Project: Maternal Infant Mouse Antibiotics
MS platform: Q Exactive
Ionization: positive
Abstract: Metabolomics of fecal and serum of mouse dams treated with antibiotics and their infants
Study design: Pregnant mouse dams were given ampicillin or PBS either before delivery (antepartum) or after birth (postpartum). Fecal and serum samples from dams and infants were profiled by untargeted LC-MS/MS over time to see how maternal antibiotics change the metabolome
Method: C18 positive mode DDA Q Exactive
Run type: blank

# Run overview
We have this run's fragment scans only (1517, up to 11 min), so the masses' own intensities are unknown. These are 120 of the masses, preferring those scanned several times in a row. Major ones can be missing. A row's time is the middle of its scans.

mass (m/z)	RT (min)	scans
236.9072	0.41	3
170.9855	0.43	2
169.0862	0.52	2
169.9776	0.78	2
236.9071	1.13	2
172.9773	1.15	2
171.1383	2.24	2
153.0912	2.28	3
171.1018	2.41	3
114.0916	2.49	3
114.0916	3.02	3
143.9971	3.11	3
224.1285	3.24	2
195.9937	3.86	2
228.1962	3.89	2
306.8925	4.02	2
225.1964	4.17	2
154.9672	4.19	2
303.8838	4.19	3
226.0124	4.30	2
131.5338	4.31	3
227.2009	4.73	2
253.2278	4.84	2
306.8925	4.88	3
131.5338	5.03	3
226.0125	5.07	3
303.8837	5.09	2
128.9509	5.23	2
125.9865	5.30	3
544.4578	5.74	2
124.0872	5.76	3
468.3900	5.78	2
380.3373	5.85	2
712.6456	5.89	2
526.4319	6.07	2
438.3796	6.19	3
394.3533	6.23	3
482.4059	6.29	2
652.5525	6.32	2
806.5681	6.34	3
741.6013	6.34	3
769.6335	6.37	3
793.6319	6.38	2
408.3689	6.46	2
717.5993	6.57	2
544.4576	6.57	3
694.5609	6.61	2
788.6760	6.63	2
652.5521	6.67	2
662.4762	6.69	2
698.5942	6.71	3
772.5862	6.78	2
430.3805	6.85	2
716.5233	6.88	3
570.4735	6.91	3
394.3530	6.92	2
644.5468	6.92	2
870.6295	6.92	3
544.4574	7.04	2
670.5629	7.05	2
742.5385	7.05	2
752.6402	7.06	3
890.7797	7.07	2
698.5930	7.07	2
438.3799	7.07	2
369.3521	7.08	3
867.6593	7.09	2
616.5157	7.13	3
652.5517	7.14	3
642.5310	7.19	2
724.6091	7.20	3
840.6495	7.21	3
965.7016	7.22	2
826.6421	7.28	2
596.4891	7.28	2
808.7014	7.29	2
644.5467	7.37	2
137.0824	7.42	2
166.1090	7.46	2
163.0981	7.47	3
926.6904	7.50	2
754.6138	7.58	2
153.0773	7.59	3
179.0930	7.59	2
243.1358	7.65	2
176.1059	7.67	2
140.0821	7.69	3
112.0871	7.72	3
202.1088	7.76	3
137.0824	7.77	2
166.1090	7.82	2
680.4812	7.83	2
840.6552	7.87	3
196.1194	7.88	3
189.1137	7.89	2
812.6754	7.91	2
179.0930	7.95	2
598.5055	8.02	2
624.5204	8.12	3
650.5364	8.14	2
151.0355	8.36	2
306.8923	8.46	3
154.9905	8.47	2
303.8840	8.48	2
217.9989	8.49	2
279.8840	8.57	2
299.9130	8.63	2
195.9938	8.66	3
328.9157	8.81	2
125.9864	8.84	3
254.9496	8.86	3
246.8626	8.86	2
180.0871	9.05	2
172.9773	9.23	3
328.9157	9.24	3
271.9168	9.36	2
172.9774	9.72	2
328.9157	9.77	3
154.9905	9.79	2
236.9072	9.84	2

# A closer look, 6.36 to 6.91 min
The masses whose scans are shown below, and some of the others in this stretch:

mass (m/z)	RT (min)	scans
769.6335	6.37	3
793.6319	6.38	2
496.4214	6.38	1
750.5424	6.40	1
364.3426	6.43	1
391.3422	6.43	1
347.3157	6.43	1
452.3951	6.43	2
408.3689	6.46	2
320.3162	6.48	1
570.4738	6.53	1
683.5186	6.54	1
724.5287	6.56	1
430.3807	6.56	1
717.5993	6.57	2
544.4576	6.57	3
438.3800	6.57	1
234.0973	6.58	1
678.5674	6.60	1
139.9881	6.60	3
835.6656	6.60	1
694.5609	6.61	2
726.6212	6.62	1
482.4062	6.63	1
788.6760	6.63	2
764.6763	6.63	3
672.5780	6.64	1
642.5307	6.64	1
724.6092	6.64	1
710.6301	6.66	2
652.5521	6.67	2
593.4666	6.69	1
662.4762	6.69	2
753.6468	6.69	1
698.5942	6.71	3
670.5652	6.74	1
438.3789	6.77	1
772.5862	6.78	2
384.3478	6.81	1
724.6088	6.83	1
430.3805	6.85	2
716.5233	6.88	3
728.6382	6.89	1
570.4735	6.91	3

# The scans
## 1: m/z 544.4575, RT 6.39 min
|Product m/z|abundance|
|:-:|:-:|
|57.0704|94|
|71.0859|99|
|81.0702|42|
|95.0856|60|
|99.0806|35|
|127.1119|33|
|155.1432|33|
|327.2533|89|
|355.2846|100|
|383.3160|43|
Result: C31H62NO6+; most likely C31H58O6 as [M+NH4]+. No structure assigned. Likely class: Glycerolipids.
Annotated peaks:
- m/z 57.0704 C4H9+
- m/z 71.0859 C5H11+
- m/z 81.0702 C6H9+
- m/z 95.0856 C7H11+
- m/z 99.0806 C6H11O+
- m/z 127.1119 C8H15O+
- m/z 155.1432 C10H19O+
- m/z 327.2533 C19H35O4+
- m/z 355.2846 C21H39O4+
- m/z 383.3160 C23H43O4+

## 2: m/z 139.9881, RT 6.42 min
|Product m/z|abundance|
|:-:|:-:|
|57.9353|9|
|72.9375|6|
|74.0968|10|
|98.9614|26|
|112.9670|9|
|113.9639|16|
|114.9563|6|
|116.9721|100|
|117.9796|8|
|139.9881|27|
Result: Likely inorganic or metal-containing ion.

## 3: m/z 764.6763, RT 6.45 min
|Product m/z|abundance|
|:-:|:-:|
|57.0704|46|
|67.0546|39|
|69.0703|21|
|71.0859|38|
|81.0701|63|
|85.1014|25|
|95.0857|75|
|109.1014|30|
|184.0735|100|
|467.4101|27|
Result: Precursor ion composition C47H90NO6+; no structure assigned.
Annotated peaks:
- m/z 57.0704 C4H9+
- m/z 67.0546 C5H7+
- m/z 69.0703 C5H9+
- m/z 71.0859 C5H11+
- m/z 81.0701 C6H9+
- m/z 85.1014 C6H13+
- m/z 95.0857 C7H11+
- m/z 109.1014 C8H13+
- m/z 467.4101 C29H55O4+

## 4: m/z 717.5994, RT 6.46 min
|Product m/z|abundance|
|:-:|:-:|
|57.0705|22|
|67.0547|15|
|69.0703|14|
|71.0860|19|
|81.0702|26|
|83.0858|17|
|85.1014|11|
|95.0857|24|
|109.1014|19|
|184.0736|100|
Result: Fragments with one fitting formula: 109.1014 C8H13+, 95.0857 C7H11+, 85.1014 C6H13+, 83.0858 C6H11+, 81.0702 C6H9+, 71.0860 C5H11+, 69.0703 C5H9+, 67.0547 C5H7+, 57.0705 C4H9+. Formula: undetermined. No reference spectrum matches.

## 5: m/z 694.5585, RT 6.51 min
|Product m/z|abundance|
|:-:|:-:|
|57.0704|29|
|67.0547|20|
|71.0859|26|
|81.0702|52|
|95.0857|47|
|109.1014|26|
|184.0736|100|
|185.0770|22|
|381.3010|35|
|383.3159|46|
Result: Fragments with one fitting formula: 109.1014 C8H13+, 95.0857 C7H11+, 81.0702 C6H9+, 71.0859 C5H11+, 67.0547 C5H7+, 57.0704 C4H9+. Formula: undetermined. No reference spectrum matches.

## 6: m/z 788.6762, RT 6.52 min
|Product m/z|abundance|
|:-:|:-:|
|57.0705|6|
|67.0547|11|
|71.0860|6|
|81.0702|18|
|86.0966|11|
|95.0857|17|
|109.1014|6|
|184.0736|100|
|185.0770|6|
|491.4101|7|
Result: Fragments with one fitting formula: 109.1014 C8H13+, 95.0857 C7H11+, 86.0966 C5H12N+, 81.0702 C6H9+, 71.0860 C5H11+, 67.0547 C5H7+, 57.0705 C4H9+. Formula: undetermined. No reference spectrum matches.

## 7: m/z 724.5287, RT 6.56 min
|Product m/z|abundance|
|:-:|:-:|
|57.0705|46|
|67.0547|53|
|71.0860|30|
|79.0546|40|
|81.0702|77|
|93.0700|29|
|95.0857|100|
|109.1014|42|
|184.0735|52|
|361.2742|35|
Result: Composition C41H75NO7P+; not identified further. Likely class: Glycerophospholipids.
Annotated peaks:
- m/z 57.0705 C4H9+
- m/z 67.0547 C5H7+
- m/z 71.0860 C5H11+
- m/z 79.0546 C6H7+
- m/z 81.0702 C6H9+
- m/z 93.0700 C7H9+
- m/z 95.0857 C7H11+
- m/z 109.1014 C8H13+
- m/z 184.0735 C5H15NO4P+
- m/z 361.2742 C23H37O3+

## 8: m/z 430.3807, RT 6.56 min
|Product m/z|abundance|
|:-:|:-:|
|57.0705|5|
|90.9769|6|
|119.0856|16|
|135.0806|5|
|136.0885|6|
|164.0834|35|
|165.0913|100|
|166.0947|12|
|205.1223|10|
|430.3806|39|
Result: Fragments with one fitting formula: 135.0806 C9H11O+, 119.0856 C9H11+. Formula: undetermined. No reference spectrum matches.

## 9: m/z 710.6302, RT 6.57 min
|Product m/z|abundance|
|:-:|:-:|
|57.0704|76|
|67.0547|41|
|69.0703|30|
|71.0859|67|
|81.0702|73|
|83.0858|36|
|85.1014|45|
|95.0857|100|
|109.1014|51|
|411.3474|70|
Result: Level 3: TG 40:1 | C43H80O6 | [M+NH4]+. Sum composition; the individual chains are not resolved.
Annotated peaks:
- m/z 57.0704 C4H9+
- m/z 67.0547 C5H7+
- m/z 69.0703 C5H9+
- m/z 71.0859 C5H11+
- m/z 81.0702 C6H9+
- m/z 83.0858 C6H11+
- m/z 85.1014 C6H13+
- m/z 95.0857 C7H11+
- m/z 109.1014 C8H13+
- m/z 411.3474 C25H47O4+

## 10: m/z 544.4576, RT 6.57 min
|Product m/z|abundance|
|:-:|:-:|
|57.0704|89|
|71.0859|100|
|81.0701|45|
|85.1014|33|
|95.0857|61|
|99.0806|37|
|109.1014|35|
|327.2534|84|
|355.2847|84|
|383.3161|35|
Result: C31H62NO6+; most likely C31H58O6 as [M+NH4]+. No structure assigned. Likely class: Glycerolipids.
Annotated peaks:
- m/z 57.0704 C4H9+
- m/z 71.0859 C5H11+
- m/z 81.0701 C6H9+
- m/z 85.1014 C6H13+
- m/z 95.0857 C7H11+
- m/z 99.0806 C6H11O+
- m/z 109.1014 C8H13+
- m/z 327.2534 C19H35O4+
- m/z 355.2847 C21H39O4+
- m/z 383.3161 C23H43O4+

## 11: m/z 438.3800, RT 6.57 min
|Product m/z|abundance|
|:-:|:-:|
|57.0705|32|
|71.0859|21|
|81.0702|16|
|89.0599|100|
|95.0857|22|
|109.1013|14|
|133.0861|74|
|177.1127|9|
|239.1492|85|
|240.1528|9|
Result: C23H52NO6+; most likely C23H48O6 as [M+NH4]+. No structure assigned. Likely class: Organooxygen compounds.
Candidates for C23H48O6 [M+NH4]+, with the chance of each:
- 2-[2-[2-[2-(2-tridecoxyethoxy)ethoxy]ethoxy]ethoxy]ethanol, CCCCCCCCCCCCCOCCOCCOCCOCCOCCO 13%
- CCCCCCCCCCCC(C)OCCOCCOCCOCCOCCO (in silico) 8%
- CCCCCCCC(CCCCC)OCCOCCOCCOCCOCCO 3%
- none of these 76%
Annotated peaks:
- m/z 57.0705 C4H9+
- m/z 71.0859 C5H11+
- m/z 81.0702 C6H9+
- m/z 95.0857 C7H11+
- m/z 109.1013 C8H13+
- m/z 239.1492 C10H23O6+

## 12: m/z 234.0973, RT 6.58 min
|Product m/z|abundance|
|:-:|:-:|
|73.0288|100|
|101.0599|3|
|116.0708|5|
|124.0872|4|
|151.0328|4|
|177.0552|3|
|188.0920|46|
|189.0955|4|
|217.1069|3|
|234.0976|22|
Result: Composition C9H16NO6+; not identified further. Likely class: Carboxylic acids and derivatives.
Candidates for C9H15NO6 [M+H]+, with the chance of each:
- 2-[bis(2-formyloxyethyl)amino]ethyl formate, O=COCCN(CCOC=O)CCOC=O 42%
- 3-[bis(2-formyloxyethyl)amino]propanoic acid, O=COCCN(CCOC=O)CCC(=O)O 5%
- 3-[bis(2-carboxyethyl)amino]propanoic acid, O=C(O)CCN(CCC(=O)O)CCC(=O)O 4%
- none of these 49%
Annotated peaks:
- m/z 73.0288 C3H5O2+
- m/z 116.0708 C5H10NO2+
- m/z 188.0920 C8H14NO4+
- m/z 234.0976 C9H16NO6+ (precursor)

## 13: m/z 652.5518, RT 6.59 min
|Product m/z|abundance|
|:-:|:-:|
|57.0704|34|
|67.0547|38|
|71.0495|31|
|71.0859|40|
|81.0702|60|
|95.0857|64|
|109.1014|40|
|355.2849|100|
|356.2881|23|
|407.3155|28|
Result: Best ion formula, uncertain: C39H74NO6+.
Annotated peaks:
- m/z 57.0704 C4H9+
- m/z 67.0547 C5H7+
- m/z 71.0495 C4H7O+
- m/z 71.0859 C5H11+
- m/z 81.0702 C6H9+
- m/z 95.0857 C7H11+
- m/z 109.1014 C8H13+
- m/z 355.2849 C21H39O4+
- m/z 407.3155 C25H43O4+

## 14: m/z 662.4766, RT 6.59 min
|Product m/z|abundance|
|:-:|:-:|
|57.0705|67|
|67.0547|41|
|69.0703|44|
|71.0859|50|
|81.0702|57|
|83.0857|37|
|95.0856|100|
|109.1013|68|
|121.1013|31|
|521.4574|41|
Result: Composition C35H69NO8P+; not identified further. Likely class: Glycerophospholipids.
Annotated peaks:
- m/z 57.0705 C4H9+
- m/z 67.0547 C5H7+
- m/z 69.0703 C5H9+
- m/z 71.0859 C5H11+
- m/z 81.0702 C6H9+
- m/z 83.0857 C6H11+
- m/z 95.0856 C7H11+
- m/z 109.1013 C8H13+
- m/z 121.1013 C9H13+
- m/z 521.4574 C33H61O4+

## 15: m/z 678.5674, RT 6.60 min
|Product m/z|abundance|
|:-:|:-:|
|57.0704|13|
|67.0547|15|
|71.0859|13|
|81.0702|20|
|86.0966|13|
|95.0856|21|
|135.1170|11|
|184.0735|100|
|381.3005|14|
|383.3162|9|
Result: Fragments with one fitting formula: 135.1170 C10H15+, 95.0856 C7H11+, 86.0966 C5H12N+, 81.0702 C6H9+, 71.0859 C5H11+, 67.0547 C5H7+, 57.0704 C4H9+. Formula: undetermined. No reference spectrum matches.

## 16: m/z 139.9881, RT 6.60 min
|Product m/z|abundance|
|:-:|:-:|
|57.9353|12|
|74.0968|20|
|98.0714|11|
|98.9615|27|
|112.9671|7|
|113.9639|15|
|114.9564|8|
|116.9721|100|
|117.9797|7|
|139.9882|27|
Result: Likely inorganic or metal-containing ion.

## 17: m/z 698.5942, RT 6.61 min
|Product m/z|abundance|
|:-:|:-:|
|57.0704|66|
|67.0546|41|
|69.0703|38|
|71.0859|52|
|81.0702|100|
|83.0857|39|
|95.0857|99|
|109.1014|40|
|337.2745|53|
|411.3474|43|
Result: Best ion formula, uncertain: C41H80NO7+.
Annotated peaks:
- m/z 57.0704 C4H9+
- m/z 67.0546 C5H7+
- m/z 69.0703 C5H9+
- m/z 71.0859 C5H11+
- m/z 81.0702 C6H9+
- m/z 83.0857 C6H11+
- m/z 95.0857 C7H11+
- m/z 109.1014 C8H13+
- m/z 337.2745 C21H37O3+
- m/z 411.3474 C25H47O4+

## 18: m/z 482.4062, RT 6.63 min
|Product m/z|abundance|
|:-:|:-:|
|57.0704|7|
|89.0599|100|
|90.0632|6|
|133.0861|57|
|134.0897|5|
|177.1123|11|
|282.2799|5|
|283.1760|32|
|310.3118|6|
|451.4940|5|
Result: C25H56NO7+; most likely C25H52O7 as [M+NH4]+. No structure assigned. Likely class: Organooxygen compounds.
Candidates for C25H52O7 [M+NH4]+, with the chance of each:
- CCCCCCCCCCCCCOCCOCCOCCOCCOCCOCCO 28%
- CCCCCCCCCCCC(C)OCCOCCOCCOCCOCCOCCO (in silico) 6%
- none of these 66%
Annotated peaks:
- m/z 57.0704 C4H9+
- m/z 283.1760 C12H27O7+

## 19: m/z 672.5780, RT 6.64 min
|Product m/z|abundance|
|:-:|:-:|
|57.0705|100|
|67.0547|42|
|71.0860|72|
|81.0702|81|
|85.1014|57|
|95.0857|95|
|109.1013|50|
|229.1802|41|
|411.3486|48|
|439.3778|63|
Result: Composition C39H78NO7+; not identified further.
Annotated peaks:
- m/z 57.0705 C4H9+
- m/z 67.0547 C5H7+
- m/z 71.0860 C5H11+
- m/z 81.0702 C6H9+
- m/z 85.1014 C6H13+
- m/z 95.0857 C7H11+
- m/z 109.1013 C8H13+
- m/z 229.1802 C13H25O3+
- m/z 411.3486 C25H47O4+
- m/z 439.3778 C27H51O4+

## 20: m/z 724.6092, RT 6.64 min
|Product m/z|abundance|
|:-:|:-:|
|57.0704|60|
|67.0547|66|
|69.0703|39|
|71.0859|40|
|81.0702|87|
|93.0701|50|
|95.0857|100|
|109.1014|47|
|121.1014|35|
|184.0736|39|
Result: Candidate ion formulas, none certain: C43H82NO7+, score 0.86. Top candidate: [M+H]+ of C43H81NO7. Assuming C43H82NO7+: assigned ions: 121.1014 C9H13+, 109.1014 C8H13+, 95.0857 C7H11+, 93.0701 C7H9+, 81.0702 C6H9+, 71.0859 C5H11+, 69.0703 C5H9+, 67.0547 C5H7+, 57.0704 C4H9+. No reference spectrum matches.

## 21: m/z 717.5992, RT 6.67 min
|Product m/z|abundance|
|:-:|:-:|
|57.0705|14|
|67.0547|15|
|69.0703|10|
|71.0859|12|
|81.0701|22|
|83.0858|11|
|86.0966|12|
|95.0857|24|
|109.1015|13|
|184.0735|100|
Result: Fragments with one fitting formula: 109.1015 C8H13+, 95.0857 C7H11+, 86.0966 C5H12N+, 83.0858 C6H11+, 81.0701 C6H9+, 71.0859 C5H11+, 69.0703 C5H9+, 67.0547 C5H7+, 57.0705 C4H9+. Formula: undetermined. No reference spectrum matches.

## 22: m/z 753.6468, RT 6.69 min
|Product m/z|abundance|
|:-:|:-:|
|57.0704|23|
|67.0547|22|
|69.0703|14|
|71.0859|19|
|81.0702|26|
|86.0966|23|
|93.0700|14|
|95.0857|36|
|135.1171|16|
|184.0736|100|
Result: Fragments with one fitting formula: 135.1171 C10H15+, 95.0857 C7H11+, 93.0700 C7H9+, 86.0966 C5H12N+, 81.0702 C6H9+, 71.0859 C5H11+, 69.0703 C5H9+, 67.0547 C5H7+, 57.0704 C4H9+. Formula: undetermined. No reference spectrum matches.

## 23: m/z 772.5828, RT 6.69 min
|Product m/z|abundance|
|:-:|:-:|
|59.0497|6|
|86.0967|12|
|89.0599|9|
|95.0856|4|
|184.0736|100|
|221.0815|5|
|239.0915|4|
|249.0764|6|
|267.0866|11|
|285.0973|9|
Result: Best ion formula, uncertain: C43H83NO8P+. Likely class: Glycerophospholipids.
Annotated peaks:
- m/z 59.0497 C3H7O+
- m/z 86.0967 C5H12N+
- m/z 95.0856 C7H11+
- m/z 184.0736 C5H15NO4P+
- m/z 221.0815 C12H13O4+
- m/z 239.0915 C12H15O5+
- m/z 249.0764 C13H13O5+

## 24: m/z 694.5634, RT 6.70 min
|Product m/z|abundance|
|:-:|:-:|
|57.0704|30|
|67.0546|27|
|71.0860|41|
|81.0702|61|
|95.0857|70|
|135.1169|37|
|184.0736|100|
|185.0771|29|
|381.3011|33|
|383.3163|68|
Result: Fragments with one fitting formula: 135.1169 C10H15+, 95.0857 C7H11+, 81.0702 C6H9+, 71.0860 C5H11+, 67.0546 C5H7+, 57.0704 C4H9+. Formula: undetermined. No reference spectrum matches.

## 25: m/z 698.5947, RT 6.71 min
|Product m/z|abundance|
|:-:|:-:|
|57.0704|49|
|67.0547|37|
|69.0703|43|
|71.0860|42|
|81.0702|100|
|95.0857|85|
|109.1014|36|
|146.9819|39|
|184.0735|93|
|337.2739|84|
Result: Fragments with one fitting formula: 109.1014 C8H13+, 95.0857 C7H11+, 81.0702 C6H9+, 71.0860 C5H11+, 69.0703 C5H9+, 67.0547 C5H7+, 57.0704 C4H9+. Formula: undetermined. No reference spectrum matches.

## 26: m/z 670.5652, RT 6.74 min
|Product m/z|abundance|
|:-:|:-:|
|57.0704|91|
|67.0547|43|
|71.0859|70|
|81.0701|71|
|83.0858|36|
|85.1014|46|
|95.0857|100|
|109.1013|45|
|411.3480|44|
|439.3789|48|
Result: Best ion formula, uncertain: C39H76NO7+.
Annotated peaks:
- m/z 57.0704 C4H9+
- m/z 67.0547 C5H7+
- m/z 71.0859 C5H11+
- m/z 81.0701 C6H9+
- m/z 83.0858 C6H11+
- m/z 85.1014 C6H13+
- m/z 95.0857 C7H11+
- m/z 109.1013 C8H13+
- m/z 411.3480 C25H47O4+
- m/z 439.3789 C27H51O4+

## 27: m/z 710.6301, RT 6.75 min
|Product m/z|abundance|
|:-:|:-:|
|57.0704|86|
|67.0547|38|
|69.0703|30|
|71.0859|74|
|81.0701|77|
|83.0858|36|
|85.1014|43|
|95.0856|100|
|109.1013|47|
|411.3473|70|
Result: Level 3: TG 40:1 | C43H80O6 | [M+NH4]+. Sum composition; the individual chains are not resolved.
Annotated peaks:
- m/z 57.0704 C4H9+
- m/z 67.0547 C5H7+
- m/z 69.0703 C5H9+
- m/z 71.0859 C5H11+
- m/z 81.0701 C6H9+
- m/z 83.0858 C6H11+
- m/z 85.1014 C6H13+
- m/z 95.0856 C7H11+
- m/z 109.1013 C8H13+
- m/z 411.3473 C25H47O4+

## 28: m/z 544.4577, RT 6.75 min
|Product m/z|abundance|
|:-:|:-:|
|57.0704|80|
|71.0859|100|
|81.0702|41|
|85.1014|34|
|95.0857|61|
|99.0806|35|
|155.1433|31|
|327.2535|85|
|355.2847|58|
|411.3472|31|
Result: C31H62NO6+; most likely C31H58O6 as [M+NH4]+. No structure assigned. Likely class: Glycerolipids.
Annotated peaks:
- m/z 57.0704 C4H9+
- m/z 71.0859 C5H11+
- m/z 81.0702 C6H9+
- m/z 85.1014 C6H13+
- m/z 95.0857 C7H11+
- m/z 99.0806 C6H11O+
- m/z 155.1433 C10H19O+
- m/z 327.2535 C19H35O4+
- m/z 355.2847 C21H39O4+
- m/z 411.3472 C25H47O4+

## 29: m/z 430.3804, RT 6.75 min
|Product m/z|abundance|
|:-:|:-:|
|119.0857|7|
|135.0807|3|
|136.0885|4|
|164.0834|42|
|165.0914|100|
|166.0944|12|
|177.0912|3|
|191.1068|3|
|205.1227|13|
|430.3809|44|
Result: Fragments with one fitting formula: 119.0857 C9H11+. Formula: undetermined. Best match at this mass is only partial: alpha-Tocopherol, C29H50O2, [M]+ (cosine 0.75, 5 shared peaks).

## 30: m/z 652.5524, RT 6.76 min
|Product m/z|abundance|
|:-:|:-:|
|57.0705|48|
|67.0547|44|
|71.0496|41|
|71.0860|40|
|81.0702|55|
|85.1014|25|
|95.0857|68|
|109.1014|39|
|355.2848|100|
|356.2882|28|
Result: C39H74NO6+; most likely C39H70O6 as [M+NH4]+. No structure assigned. Likely class: Glycerolipids.
Annotated peaks:
- m/z 57.0705 C4H9+
- m/z 67.0547 C5H7+
- m/z 71.0496 C4H7O+
- m/z 71.0860 C5H11+
- m/z 81.0702 C6H9+
- m/z 85.1014 C6H13+
- m/z 95.0857 C7H11+
- m/z 109.1014 C8H13+
- m/z 355.2848 C21H39O4+

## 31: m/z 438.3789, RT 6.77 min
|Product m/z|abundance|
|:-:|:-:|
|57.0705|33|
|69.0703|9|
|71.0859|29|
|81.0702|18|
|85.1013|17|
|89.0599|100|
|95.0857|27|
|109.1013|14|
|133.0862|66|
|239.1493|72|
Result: C23H52NO6+; most likely C23H48O6 as [M+NH4]+. No structure assigned. Likely class: Organooxygen compounds.
Candidates for C23H48O6 [M+NH4]+, with the chance of each:
- 2-[2-[2-[2-(2-tridecoxyethoxy)ethoxy]ethoxy]ethoxy]ethanol, CCCCCCCCCCCCCOCCOCCOCCOCCOCCO 13%
- CCCCCCCCCCCC(C)OCCOCCOCCOCCOCCO (in silico) 8%
- CCCCCCCC(CCCCC)OCCOCCOCCOCCOCCO 3%
- none of these 76%
Annotated peaks:
- m/z 57.0705 C4H9+
- m/z 69.0703 C5H9+
- m/z 71.0859 C5H11+
- m/z 81.0702 C6H9+
- m/z 85.1013 C6H13+
- m/z 95.0857 C7H11+
- m/z 109.1013 C8H13+
- m/z 239.1493 C10H23O6+

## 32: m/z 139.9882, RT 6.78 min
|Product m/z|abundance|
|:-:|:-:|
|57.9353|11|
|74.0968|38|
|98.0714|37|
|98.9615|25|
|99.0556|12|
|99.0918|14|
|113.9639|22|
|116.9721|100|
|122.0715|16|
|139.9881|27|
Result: Likely inorganic or metal-containing ion. A better scan would help confirm this.

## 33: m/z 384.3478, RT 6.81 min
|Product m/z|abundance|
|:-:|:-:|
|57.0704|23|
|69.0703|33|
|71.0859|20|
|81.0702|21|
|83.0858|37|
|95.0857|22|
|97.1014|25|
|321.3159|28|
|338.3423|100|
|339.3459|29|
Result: C23H46NO3+; most likely C23H45NO3 as [M+H]+. No structure assigned.
Annotated peaks:
- m/z 57.0704 C4H9+
- m/z 69.0703 C5H9+
- m/z 71.0859 C5H11+
- m/z 81.0702 C6H9+
- m/z 83.0858 C6H11+
- m/z 95.0857 C7H11+
- m/z 97.1014 C7H13+
- m/z 321.3159 C22H41O+
- m/z 338.3423 C22H44NO+

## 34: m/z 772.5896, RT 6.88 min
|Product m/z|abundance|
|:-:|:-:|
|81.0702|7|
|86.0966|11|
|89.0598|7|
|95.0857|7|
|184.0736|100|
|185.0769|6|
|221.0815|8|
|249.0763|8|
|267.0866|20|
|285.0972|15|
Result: Formula only (level 4): ion C43H83NO8P+; adduct uncertain.
Annotated peaks:
- m/z 81.0702 C6H9+
- m/z 86.0966 C5H12N+
- m/z 95.0857 C7H11+
- m/z 184.0736 C5H15NO4P+
- m/z 221.0815 C12H13O4+
- m/z 249.0763 C13H13O5+

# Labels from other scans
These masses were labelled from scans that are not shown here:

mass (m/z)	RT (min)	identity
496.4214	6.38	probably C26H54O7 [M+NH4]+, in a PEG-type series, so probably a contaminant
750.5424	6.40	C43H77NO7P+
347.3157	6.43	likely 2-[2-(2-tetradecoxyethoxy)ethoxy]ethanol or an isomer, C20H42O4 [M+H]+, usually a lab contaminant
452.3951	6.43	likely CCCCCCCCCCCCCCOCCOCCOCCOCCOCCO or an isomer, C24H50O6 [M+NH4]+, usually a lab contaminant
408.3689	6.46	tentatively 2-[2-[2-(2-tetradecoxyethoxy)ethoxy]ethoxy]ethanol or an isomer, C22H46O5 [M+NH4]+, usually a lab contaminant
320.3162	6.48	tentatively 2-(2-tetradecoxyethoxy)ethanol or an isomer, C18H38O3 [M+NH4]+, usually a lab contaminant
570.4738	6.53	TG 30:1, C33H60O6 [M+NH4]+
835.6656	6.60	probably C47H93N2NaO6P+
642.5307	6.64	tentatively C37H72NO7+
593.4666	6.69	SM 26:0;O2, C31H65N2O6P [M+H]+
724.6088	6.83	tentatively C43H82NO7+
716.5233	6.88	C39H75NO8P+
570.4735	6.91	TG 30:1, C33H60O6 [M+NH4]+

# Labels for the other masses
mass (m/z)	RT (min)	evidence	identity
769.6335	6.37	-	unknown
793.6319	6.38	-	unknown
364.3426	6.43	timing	probably [M+NH4]+ of the molecule that gives 347.3157 (likely 2-[2-(2-tetradecoxyethoxy)ethoxy]ethanol or an isomer), usually a lab contaminant
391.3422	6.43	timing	probably [M+H]+ of the molecule that gives 408.3689 (C22H46O5), usually a lab contaminant
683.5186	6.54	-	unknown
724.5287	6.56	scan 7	C41H75NO7P+
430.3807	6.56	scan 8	unknown
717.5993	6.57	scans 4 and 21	unknown
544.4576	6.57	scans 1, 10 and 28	probably C31H58O6 [M+NH4]+
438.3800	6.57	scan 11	probably C23H48O6 [M+NH4]+, in a PEG-type series, so probably a contaminant
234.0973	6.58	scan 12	C9H16NO6+
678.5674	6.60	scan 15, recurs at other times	unknown (perhaps background, or a peak's tail)
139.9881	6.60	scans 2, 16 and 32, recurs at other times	probably an inorganic or metal-containing ion (perhaps background, or a peak's tail)
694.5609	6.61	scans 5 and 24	unknown
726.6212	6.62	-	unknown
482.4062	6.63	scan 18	probably C25H52O7 [M+NH4]+, in a PEG-type series, so probably a contaminant
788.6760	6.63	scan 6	unknown
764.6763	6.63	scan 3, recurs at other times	C47H90NO6+ (perhaps background, or a peak's tail)
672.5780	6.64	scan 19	C39H78NO7+
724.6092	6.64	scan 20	unknown
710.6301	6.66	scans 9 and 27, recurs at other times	TG 40:1, C43H80O6 [M+NH4]+ (perhaps background, or a peak's tail)
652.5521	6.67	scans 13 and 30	probably C39H70O6 [M+NH4]+
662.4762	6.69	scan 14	C35H69NO8P+
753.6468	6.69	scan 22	unknown
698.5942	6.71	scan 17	tentatively C41H80NO7+
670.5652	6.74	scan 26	tentatively C39H76NO7+
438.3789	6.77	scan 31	probably C23H48O6 [M+NH4]+, in a PEG-type series, so probably a contaminant
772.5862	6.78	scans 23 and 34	tentatively C43H83NO8P+
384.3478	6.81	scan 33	probably C23H45NO3 [M+H]+
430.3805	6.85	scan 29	unknown
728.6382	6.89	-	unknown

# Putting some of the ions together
- At 6.43 min, 2 masses probably come from one molecule, likely 2-[2-(2-tetradecoxyethoxy)ethoxy]ethanol or an isomer (C20H42O4), usually a lab contaminant: 347.3157 [M+H]+ and 364.3426 [M+NH4]+.
- At 6.46 min, 2 masses probably come from one molecule, tentatively 2-[2-[2-(2-tetradecoxyethoxy)ethoxy]ethoxy]ethanol or an isomer (C22H46O5), usually a lab contaminant: 408.3689 [M+NH4]+ and 391.3422 [M+H]+.